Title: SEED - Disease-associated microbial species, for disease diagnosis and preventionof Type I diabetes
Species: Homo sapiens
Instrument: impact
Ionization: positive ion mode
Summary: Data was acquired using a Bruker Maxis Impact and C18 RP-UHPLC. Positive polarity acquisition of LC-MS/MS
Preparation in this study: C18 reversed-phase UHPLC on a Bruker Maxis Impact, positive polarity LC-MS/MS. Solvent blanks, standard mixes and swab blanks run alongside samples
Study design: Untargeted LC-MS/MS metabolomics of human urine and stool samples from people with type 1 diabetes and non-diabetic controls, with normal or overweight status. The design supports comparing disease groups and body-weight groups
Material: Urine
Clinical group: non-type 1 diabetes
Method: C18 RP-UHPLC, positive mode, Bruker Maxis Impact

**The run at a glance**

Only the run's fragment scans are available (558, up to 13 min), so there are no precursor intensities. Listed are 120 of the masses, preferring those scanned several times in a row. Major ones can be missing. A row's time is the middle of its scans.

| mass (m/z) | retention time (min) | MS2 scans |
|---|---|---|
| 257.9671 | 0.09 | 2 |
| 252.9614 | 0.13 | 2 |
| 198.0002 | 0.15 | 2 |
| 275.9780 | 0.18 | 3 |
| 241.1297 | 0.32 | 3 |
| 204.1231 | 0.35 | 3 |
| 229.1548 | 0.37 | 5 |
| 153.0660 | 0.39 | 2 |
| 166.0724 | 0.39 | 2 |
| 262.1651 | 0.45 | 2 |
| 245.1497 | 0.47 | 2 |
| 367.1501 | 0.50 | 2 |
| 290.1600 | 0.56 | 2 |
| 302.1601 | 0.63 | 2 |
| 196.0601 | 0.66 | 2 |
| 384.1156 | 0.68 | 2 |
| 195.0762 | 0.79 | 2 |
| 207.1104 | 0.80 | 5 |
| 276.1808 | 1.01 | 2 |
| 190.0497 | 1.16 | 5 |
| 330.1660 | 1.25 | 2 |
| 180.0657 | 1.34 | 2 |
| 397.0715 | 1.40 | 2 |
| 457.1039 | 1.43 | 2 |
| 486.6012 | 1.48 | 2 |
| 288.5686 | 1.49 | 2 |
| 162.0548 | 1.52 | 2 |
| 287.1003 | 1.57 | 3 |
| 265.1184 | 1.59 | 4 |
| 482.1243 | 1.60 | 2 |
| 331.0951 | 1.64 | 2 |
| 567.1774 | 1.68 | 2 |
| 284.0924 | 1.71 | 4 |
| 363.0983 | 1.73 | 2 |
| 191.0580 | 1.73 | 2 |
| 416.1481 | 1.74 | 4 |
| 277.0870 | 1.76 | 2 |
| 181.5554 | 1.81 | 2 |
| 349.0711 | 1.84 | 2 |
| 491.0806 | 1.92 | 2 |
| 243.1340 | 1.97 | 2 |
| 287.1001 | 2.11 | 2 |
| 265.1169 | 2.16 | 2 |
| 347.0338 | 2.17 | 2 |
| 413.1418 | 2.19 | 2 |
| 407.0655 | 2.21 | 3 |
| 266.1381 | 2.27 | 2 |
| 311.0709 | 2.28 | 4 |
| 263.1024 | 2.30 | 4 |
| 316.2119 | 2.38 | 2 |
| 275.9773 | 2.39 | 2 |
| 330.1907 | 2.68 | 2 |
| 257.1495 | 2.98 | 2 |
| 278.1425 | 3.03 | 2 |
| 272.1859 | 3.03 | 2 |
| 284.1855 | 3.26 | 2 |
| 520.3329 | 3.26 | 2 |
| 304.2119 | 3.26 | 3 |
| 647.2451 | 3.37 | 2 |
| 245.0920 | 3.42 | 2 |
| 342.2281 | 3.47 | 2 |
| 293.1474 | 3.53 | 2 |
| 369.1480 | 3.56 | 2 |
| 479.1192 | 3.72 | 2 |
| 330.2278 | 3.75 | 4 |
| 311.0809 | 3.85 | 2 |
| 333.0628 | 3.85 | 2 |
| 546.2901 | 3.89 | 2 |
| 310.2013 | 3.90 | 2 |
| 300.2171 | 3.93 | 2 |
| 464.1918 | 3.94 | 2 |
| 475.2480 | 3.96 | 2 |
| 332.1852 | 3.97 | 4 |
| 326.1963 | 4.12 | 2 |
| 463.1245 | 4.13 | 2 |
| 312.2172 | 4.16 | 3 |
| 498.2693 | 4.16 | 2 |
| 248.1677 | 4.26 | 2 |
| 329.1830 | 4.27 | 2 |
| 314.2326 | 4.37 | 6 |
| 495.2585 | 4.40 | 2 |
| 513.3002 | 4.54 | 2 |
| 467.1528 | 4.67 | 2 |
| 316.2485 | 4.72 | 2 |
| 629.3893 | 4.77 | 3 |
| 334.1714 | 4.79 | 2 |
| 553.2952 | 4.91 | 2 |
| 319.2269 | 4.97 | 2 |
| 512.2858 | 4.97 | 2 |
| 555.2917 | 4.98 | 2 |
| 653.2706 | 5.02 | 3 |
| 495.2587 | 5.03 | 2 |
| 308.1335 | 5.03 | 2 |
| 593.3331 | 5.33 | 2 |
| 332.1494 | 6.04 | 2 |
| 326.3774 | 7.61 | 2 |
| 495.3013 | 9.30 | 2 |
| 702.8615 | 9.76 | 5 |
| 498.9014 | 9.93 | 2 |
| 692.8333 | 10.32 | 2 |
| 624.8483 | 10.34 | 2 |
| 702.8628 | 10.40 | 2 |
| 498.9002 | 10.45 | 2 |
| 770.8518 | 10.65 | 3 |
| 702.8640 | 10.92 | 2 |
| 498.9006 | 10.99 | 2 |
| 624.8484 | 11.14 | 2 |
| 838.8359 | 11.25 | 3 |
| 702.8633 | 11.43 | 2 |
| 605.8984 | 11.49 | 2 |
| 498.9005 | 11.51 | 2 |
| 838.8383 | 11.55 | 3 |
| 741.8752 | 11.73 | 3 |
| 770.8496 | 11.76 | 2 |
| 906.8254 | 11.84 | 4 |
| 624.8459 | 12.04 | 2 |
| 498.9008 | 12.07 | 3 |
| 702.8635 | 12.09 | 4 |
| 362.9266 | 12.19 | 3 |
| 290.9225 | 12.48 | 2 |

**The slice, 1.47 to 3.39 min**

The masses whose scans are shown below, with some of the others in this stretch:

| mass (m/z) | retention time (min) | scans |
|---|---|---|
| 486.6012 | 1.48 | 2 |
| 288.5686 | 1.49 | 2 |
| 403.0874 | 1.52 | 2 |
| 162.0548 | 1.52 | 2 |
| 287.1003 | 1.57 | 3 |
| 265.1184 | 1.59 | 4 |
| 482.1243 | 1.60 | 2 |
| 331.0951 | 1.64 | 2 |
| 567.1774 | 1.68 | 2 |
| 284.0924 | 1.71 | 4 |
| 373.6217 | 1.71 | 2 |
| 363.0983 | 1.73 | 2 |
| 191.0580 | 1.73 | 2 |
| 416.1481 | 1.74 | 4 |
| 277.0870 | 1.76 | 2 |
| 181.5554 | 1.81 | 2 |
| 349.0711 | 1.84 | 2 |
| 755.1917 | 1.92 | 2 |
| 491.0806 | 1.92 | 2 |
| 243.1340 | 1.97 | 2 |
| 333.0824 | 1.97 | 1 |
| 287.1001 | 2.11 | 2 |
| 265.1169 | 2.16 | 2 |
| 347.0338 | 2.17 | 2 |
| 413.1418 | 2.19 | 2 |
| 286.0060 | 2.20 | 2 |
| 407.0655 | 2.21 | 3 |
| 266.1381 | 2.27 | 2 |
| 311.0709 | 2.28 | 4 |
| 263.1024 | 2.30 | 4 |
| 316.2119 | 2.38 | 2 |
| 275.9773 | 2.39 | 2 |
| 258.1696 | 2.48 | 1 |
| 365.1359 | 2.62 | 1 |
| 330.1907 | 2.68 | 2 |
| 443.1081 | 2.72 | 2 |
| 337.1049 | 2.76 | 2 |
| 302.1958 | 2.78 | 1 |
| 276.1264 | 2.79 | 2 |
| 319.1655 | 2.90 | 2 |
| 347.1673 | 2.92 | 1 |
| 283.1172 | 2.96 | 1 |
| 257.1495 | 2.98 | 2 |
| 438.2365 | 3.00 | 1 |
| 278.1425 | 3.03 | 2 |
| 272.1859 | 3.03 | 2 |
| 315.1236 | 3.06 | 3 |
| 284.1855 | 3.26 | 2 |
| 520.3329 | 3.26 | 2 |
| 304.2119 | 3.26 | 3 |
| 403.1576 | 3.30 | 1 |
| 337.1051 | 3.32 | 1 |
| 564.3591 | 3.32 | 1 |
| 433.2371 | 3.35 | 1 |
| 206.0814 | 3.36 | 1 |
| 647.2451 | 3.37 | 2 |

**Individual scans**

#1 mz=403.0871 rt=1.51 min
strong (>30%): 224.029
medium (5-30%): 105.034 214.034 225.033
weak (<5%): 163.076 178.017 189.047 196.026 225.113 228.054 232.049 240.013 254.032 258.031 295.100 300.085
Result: Candidate ion formulas, none certain: C10H20N4O11P+ 0.12.

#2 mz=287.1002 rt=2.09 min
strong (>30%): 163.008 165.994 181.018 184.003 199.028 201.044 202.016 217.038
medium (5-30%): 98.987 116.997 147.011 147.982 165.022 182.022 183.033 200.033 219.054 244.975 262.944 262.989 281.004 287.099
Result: Probably not a sample metabolite as such: calcium adduct ion, CaC7H20N4O4Na+.

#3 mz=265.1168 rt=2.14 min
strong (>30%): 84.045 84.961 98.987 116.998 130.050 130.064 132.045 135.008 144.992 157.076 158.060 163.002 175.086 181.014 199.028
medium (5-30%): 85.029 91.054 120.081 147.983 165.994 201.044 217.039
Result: Likely Phenylacetylglutamine, NC(=O)CCC(NC(=O)Cc1ccccc1)C(=O)O (C13H16N2O4, [M+H]+). A better scan would help confirm this.
Structure candidates for C13H16N2O4 [M+H]+, most likely first: Phenylacetylglutamine, NC(=O)CCC(NC(=O)Cc1ccccc1)C(=O)O: 0.73; none of these: 0.27
Assigned peaks: m/z 84.045 C4H6NO+; m/z 85.029 C4H5O2+; m/z 91.054 C7H7+ benzyl/tropylium; m/z 120.081 C8H10N+; m/z 130.050 C5H8NO3+; m/z 130.064 C9H8N+; m/z 132.045 C8H6NO+; m/z 157.076 C10H9N2+; m/z 158.060 C10H8NO+; m/z 175.086 C10H11N2O+ (C3H6O3 lost)

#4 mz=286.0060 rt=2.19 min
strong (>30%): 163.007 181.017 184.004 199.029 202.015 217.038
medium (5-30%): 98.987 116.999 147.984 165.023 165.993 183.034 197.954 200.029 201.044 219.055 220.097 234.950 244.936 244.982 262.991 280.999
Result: Probably not a sample metabolite as such: calcium adduct ion, CaC9H12NO5S+.

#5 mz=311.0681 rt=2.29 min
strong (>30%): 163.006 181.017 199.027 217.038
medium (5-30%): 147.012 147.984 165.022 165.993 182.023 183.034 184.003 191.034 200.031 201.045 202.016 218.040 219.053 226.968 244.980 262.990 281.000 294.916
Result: Candidate ion formulas, none certain: C13H15N2O5S+ 0.09.

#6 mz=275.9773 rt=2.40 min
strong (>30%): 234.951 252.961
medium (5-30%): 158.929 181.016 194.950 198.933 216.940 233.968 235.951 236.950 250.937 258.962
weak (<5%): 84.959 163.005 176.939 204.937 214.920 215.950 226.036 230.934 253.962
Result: Likely inorganic or metal-containing ion.

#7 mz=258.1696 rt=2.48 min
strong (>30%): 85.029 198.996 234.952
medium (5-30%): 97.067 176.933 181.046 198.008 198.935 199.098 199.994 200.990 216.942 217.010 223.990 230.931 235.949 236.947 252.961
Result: Best ion formula, uncertain: C13H24NO4+. Much of the strong signal is not assigned to this ion.

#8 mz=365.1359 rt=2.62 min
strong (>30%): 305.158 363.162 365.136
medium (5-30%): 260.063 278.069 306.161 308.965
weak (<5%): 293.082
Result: Best ion formula, uncertain: C20H22NaO5+. Another ion of the same compound would help confirm this. Much of the strong signal is not assigned to this ion.

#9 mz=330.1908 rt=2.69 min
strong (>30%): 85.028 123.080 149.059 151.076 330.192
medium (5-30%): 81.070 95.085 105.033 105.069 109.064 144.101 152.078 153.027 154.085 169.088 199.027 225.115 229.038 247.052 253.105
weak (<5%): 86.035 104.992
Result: Tentatively the lipid CAR 9:2;O2 (C16H27NO6, [M+H]+).
Assigned peaks: m/z 81.070 C6H9+; m/z 85.028 C4H5O2+; m/z 95.085 C7H11+; m/z 105.033 C7H5O+; m/z 105.069 C8H9+; m/z 109.064 C7H9O+; m/z 123.080 C8H11O+; m/z 144.101 C7H14NO2+; m/z 149.059 C9H9O2+; m/z 151.076 C9H11O2+; m/z 154.085 C8H12NO2+; m/z 169.088 C9H13O3+; m/z 253.105 C13H17O5+; m/z 330.192 precursor

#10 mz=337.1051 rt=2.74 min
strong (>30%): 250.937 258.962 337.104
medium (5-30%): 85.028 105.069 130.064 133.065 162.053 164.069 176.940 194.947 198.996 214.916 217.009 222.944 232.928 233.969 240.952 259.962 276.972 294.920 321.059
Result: Best ion formula, uncertain: C18H18NaO5+. Another ion of the same compound would help confirm this. Much of the strong signal is not assigned to this ion.

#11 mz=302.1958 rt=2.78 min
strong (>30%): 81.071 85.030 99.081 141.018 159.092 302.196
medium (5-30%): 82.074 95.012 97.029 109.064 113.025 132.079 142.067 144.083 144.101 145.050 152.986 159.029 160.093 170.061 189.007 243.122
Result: Best ion formula, uncertain: C15H28NO5+.
Assigned peaks: m/z 81.071 C6H9+; m/z 85.030 C4H5O2+; m/z 95.012 C5H3O2+; m/z 97.029 C5H5O2+; m/z 99.081 C6H11O+; m/z 109.064 C7H9O+; m/z 113.025 C5H5O3+; m/z 132.079 C9H10N+; m/z 141.018 C6H5O4+; m/z 142.067 C10H8N+; m/z 144.083 C10H10N+; m/z 144.101 C7H14NO2+; m/z 145.050 C6H9O4+; m/z 159.029 C6H7O5+; m/z 243.122 C12H19O5+ (C3H9N lost); m/z 302.196 precursor

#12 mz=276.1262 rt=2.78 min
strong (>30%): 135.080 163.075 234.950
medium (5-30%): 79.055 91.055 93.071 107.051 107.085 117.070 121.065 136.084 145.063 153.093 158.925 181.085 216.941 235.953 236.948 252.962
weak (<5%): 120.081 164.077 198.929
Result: Low-mass fragments fit 93.071 C7H9+, 79.055 C6H7+.

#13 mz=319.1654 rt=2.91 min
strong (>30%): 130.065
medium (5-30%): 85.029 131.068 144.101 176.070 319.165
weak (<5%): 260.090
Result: Tentatively C[N+](C)(C)CC(CC(=O)[O-])OC(=O)Cc1c[nH]c2ccccc12 (C17H22N2O4, [M+H]+).
Structure candidates for C17H22N2O4 [M+H]+, most likely first: C[N+](C)(C)CC(CC(=O)[O-])OC(=O)Cc1c[nH]c2ccccc12: 0.64; none of these: 0.36
Assigned peaks: m/z 85.029 C4H5O2+; m/z 130.065 C9H8N+; m/z 144.101 C7H14NO2+; m/z 176.070 C10H10NO2+; m/z 260.090 C14H14NO4+ (C3H9N lost); m/z 319.165 precursor

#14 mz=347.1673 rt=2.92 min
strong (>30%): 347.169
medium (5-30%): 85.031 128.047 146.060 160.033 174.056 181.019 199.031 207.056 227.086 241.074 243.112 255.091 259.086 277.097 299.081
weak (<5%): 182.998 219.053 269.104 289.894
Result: Best ion formula, uncertain: C14H28NaO8+. Another ion of the same compound would help confirm this.

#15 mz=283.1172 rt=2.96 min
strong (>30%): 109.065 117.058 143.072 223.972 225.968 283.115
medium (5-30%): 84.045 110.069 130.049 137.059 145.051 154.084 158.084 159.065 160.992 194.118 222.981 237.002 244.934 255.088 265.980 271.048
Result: Best ion formula, uncertain: C12H20NaO6+. Another ion of the same compound would help confirm this.

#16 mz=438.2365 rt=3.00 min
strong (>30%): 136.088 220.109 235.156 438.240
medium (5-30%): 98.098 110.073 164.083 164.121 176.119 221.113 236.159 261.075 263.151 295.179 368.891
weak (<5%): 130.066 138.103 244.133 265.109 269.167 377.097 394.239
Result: Neutral losses: C8H13NO5 to 235.156. Low-mass fragments fit 98.098 C6H12N+.

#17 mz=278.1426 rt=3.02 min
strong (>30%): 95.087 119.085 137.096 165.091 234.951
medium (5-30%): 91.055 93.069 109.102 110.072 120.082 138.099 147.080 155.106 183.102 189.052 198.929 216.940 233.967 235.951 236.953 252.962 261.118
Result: C12H24NO4S+; most likely C12H20O4S as [M+NH4]+. No structure assigned.
Assigned peaks: m/z 91.055 C7H7+; m/z 93.069 C7H9+; m/z 95.087 C7H11+; m/z 109.102 C8H13+; m/z 119.085 C9H11+; m/z 137.096 C9H13O+; m/z 147.080 C10H11O+; m/z 155.106 C9H15O2+; m/z 165.091 C10H13O2+; m/z 183.102 C10H15O3+; m/z 261.118 C12H21O4S+ (NH3 lost)

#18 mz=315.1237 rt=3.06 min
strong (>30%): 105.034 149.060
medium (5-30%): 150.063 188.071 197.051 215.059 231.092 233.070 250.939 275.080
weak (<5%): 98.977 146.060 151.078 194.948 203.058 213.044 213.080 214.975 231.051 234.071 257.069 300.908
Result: Likely Diethylene glycol dibenzoate, O=C(OCCOCCOC(=O)c1ccccc1)c1ccccc1 (C18H18O5, [M+H]+).
Structure candidates for C18H18O5 [M+H]+, most likely first: Diethylene glycol dibenzoate, O=C(OCCOCCOC(=O)c1ccccc1)c1ccccc1: 0.71; none of these: 0.29
Assigned peaks: m/z 105.034 C7H5O+ benzoyl; m/z 149.060 C9H9O2+

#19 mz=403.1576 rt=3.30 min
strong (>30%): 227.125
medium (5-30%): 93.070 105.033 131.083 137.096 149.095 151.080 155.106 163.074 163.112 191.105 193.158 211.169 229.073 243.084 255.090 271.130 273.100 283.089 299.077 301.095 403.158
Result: Best ion formula, uncertain: C16H28NaO10+. A better scan would help confirm this.
Assigned peaks: m/z 93.070 C7H9+; m/z 137.096 C9H13O+; m/z 163.112 C11H15O+; m/z 227.125 C10H20NaO4+; m/z 229.073 C10H13O6+; m/z 273.100 C12H17O7+; m/z 301.095 C13H17O8+; m/z 403.158 precursor

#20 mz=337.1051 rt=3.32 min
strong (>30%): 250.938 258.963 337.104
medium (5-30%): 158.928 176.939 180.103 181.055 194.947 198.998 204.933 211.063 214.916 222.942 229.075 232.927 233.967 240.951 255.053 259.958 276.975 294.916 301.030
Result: Best ion formula, uncertain: C18H18NaO5+. Another ion of the same compound would help confirm this. Much of the strong signal is not assigned to this ion.

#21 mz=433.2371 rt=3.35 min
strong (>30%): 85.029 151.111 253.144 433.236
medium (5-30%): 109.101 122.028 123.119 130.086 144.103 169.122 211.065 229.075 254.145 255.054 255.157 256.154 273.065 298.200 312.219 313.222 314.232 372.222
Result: Best ion formula, uncertain: C20H37N2O6S+.
Assigned peaks: m/z 85.029 C4H5O2+; m/z 109.101 C8H13+; m/z 122.028 C3H8NO2S+; m/z 123.119 C9H15+; m/z 130.086 C6H12NO2+; m/z 144.103 C7H14NO2+; m/z 151.111 C10H15O+; m/z 169.122 C10H17O2+; m/z 211.065 C7H15O5S+; m/z 253.144 C14H21O4+; m/z 256.154 C13H22NO4+; m/z 298.200 C16H28NO4+; m/z 312.219 C17H30NO4+; m/z 313.222 C18H33O2S+; m/z 314.232 C17H32NO4+; m/z 372.222 C19H34NO4S+ (CH3NO2 lost); m/z 433.236 precursor

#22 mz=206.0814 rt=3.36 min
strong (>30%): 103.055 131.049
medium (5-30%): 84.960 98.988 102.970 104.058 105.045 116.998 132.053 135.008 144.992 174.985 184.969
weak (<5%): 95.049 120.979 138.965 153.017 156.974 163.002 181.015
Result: Composition C11H12NO3+; not identified further. A better scan would help confirm this.
Assigned peaks: m/z 103.055 C8H7+; m/z 131.049 C9H7O+ (C2H5NO2 lost)

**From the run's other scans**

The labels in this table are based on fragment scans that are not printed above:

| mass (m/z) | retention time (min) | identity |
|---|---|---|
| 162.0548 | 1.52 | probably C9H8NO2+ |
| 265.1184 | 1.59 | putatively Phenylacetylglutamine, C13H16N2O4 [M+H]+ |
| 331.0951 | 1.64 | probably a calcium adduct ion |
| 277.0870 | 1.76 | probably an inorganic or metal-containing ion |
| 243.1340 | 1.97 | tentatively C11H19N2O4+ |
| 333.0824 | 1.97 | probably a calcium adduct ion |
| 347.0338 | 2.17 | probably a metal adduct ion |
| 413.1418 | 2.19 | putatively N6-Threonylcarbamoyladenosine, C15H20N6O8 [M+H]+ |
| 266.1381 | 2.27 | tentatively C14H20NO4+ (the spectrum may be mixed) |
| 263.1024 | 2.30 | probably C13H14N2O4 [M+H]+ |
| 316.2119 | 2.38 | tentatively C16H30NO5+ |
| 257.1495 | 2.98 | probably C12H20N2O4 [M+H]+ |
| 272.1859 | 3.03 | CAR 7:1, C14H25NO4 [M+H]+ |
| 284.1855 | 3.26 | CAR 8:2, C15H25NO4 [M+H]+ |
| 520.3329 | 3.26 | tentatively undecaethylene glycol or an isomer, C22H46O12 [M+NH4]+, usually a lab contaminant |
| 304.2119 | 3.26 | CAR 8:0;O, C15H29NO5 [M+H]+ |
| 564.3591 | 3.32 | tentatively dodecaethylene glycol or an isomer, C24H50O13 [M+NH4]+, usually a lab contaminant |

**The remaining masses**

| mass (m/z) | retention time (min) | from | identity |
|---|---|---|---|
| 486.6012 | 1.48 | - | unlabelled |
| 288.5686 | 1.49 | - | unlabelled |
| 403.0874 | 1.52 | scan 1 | unlabelled |
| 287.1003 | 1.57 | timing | probably [M+Na]+ of the molecule that gives 265.1184 (putatively Phenylacetylglutamine) |
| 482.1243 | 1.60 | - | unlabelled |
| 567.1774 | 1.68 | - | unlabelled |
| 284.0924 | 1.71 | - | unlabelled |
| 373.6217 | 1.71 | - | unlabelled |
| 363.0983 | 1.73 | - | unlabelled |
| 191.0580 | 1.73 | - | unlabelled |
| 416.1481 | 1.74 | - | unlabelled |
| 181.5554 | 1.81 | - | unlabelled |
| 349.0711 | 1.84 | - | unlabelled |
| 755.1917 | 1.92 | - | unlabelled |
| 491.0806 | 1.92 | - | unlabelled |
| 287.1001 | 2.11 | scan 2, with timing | probably [M+Na]+ of the molecule that gives 265.1169 (likely Phenylacetylglutamine) |
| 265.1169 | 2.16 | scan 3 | likely Phenylacetylglutamine, C13H16N2O4 [M+H]+ |
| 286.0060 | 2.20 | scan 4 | probably a calcium adduct ion |
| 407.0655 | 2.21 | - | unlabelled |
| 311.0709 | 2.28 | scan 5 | unlabelled |
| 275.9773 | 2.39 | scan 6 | probably an inorganic or metal-containing ion |
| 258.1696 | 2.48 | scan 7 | tentatively C13H24NO4+ (the spectrum may be mixed) |
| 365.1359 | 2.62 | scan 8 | tentatively C20H22NaO5+ (the spectrum may be mixed) |
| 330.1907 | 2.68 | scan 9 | tentatively CAR 9:2;O2, C16H27NO6 [M+H]+ |
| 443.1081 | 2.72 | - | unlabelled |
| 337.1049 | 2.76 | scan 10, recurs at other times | tentatively C18H18NaO5+ (the spectrum may be mixed) (perhaps background, or a peak's tail) |
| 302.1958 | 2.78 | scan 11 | tentatively C15H28NO5+ |
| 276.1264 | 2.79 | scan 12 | unlabelled |
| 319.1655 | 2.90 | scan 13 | tentatively C[N+](C)(C)CC(CC(=O)[O-])OC(=O)Cc1c[nH]c2ccccc12, C17H22N2O4 [M+H]+ |
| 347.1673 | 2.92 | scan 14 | tentatively C14H28NaO8+ |
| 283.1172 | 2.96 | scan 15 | tentatively C12H20NaO6+ |
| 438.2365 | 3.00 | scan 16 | unlabelled |
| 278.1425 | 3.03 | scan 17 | probably C12H20O4S [M+NH4]+ |
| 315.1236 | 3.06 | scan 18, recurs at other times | likely Diethylene glycol dibenzoate, C18H18O5 [M+H]+, usually a lab contaminant (perhaps background, or a peak's tail) |
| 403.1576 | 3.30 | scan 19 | tentatively C16H28NaO10+ |
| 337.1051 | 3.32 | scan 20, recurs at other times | tentatively C18H18NaO5+ (the spectrum may be mixed) (perhaps background, or a peak's tail) |
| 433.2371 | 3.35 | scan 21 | tentatively C20H37N2O6S+ |
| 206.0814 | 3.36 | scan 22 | probably C11H12NO3+ |
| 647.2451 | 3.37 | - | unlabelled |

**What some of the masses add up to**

- At 1.59 min, 2 masses probably come from one molecule, putatively Phenylacetylglutamine (C13H16N2O4): 265.1184 [M+H]+ and 287.1003 [M+Na]+.
- At 2.16 min, 2 masses probably come from one molecule, likely Phenylacetylglutamine (C13H16N2O4): 265.1169 [M+H]+ and 287.1001 [M+Na]+.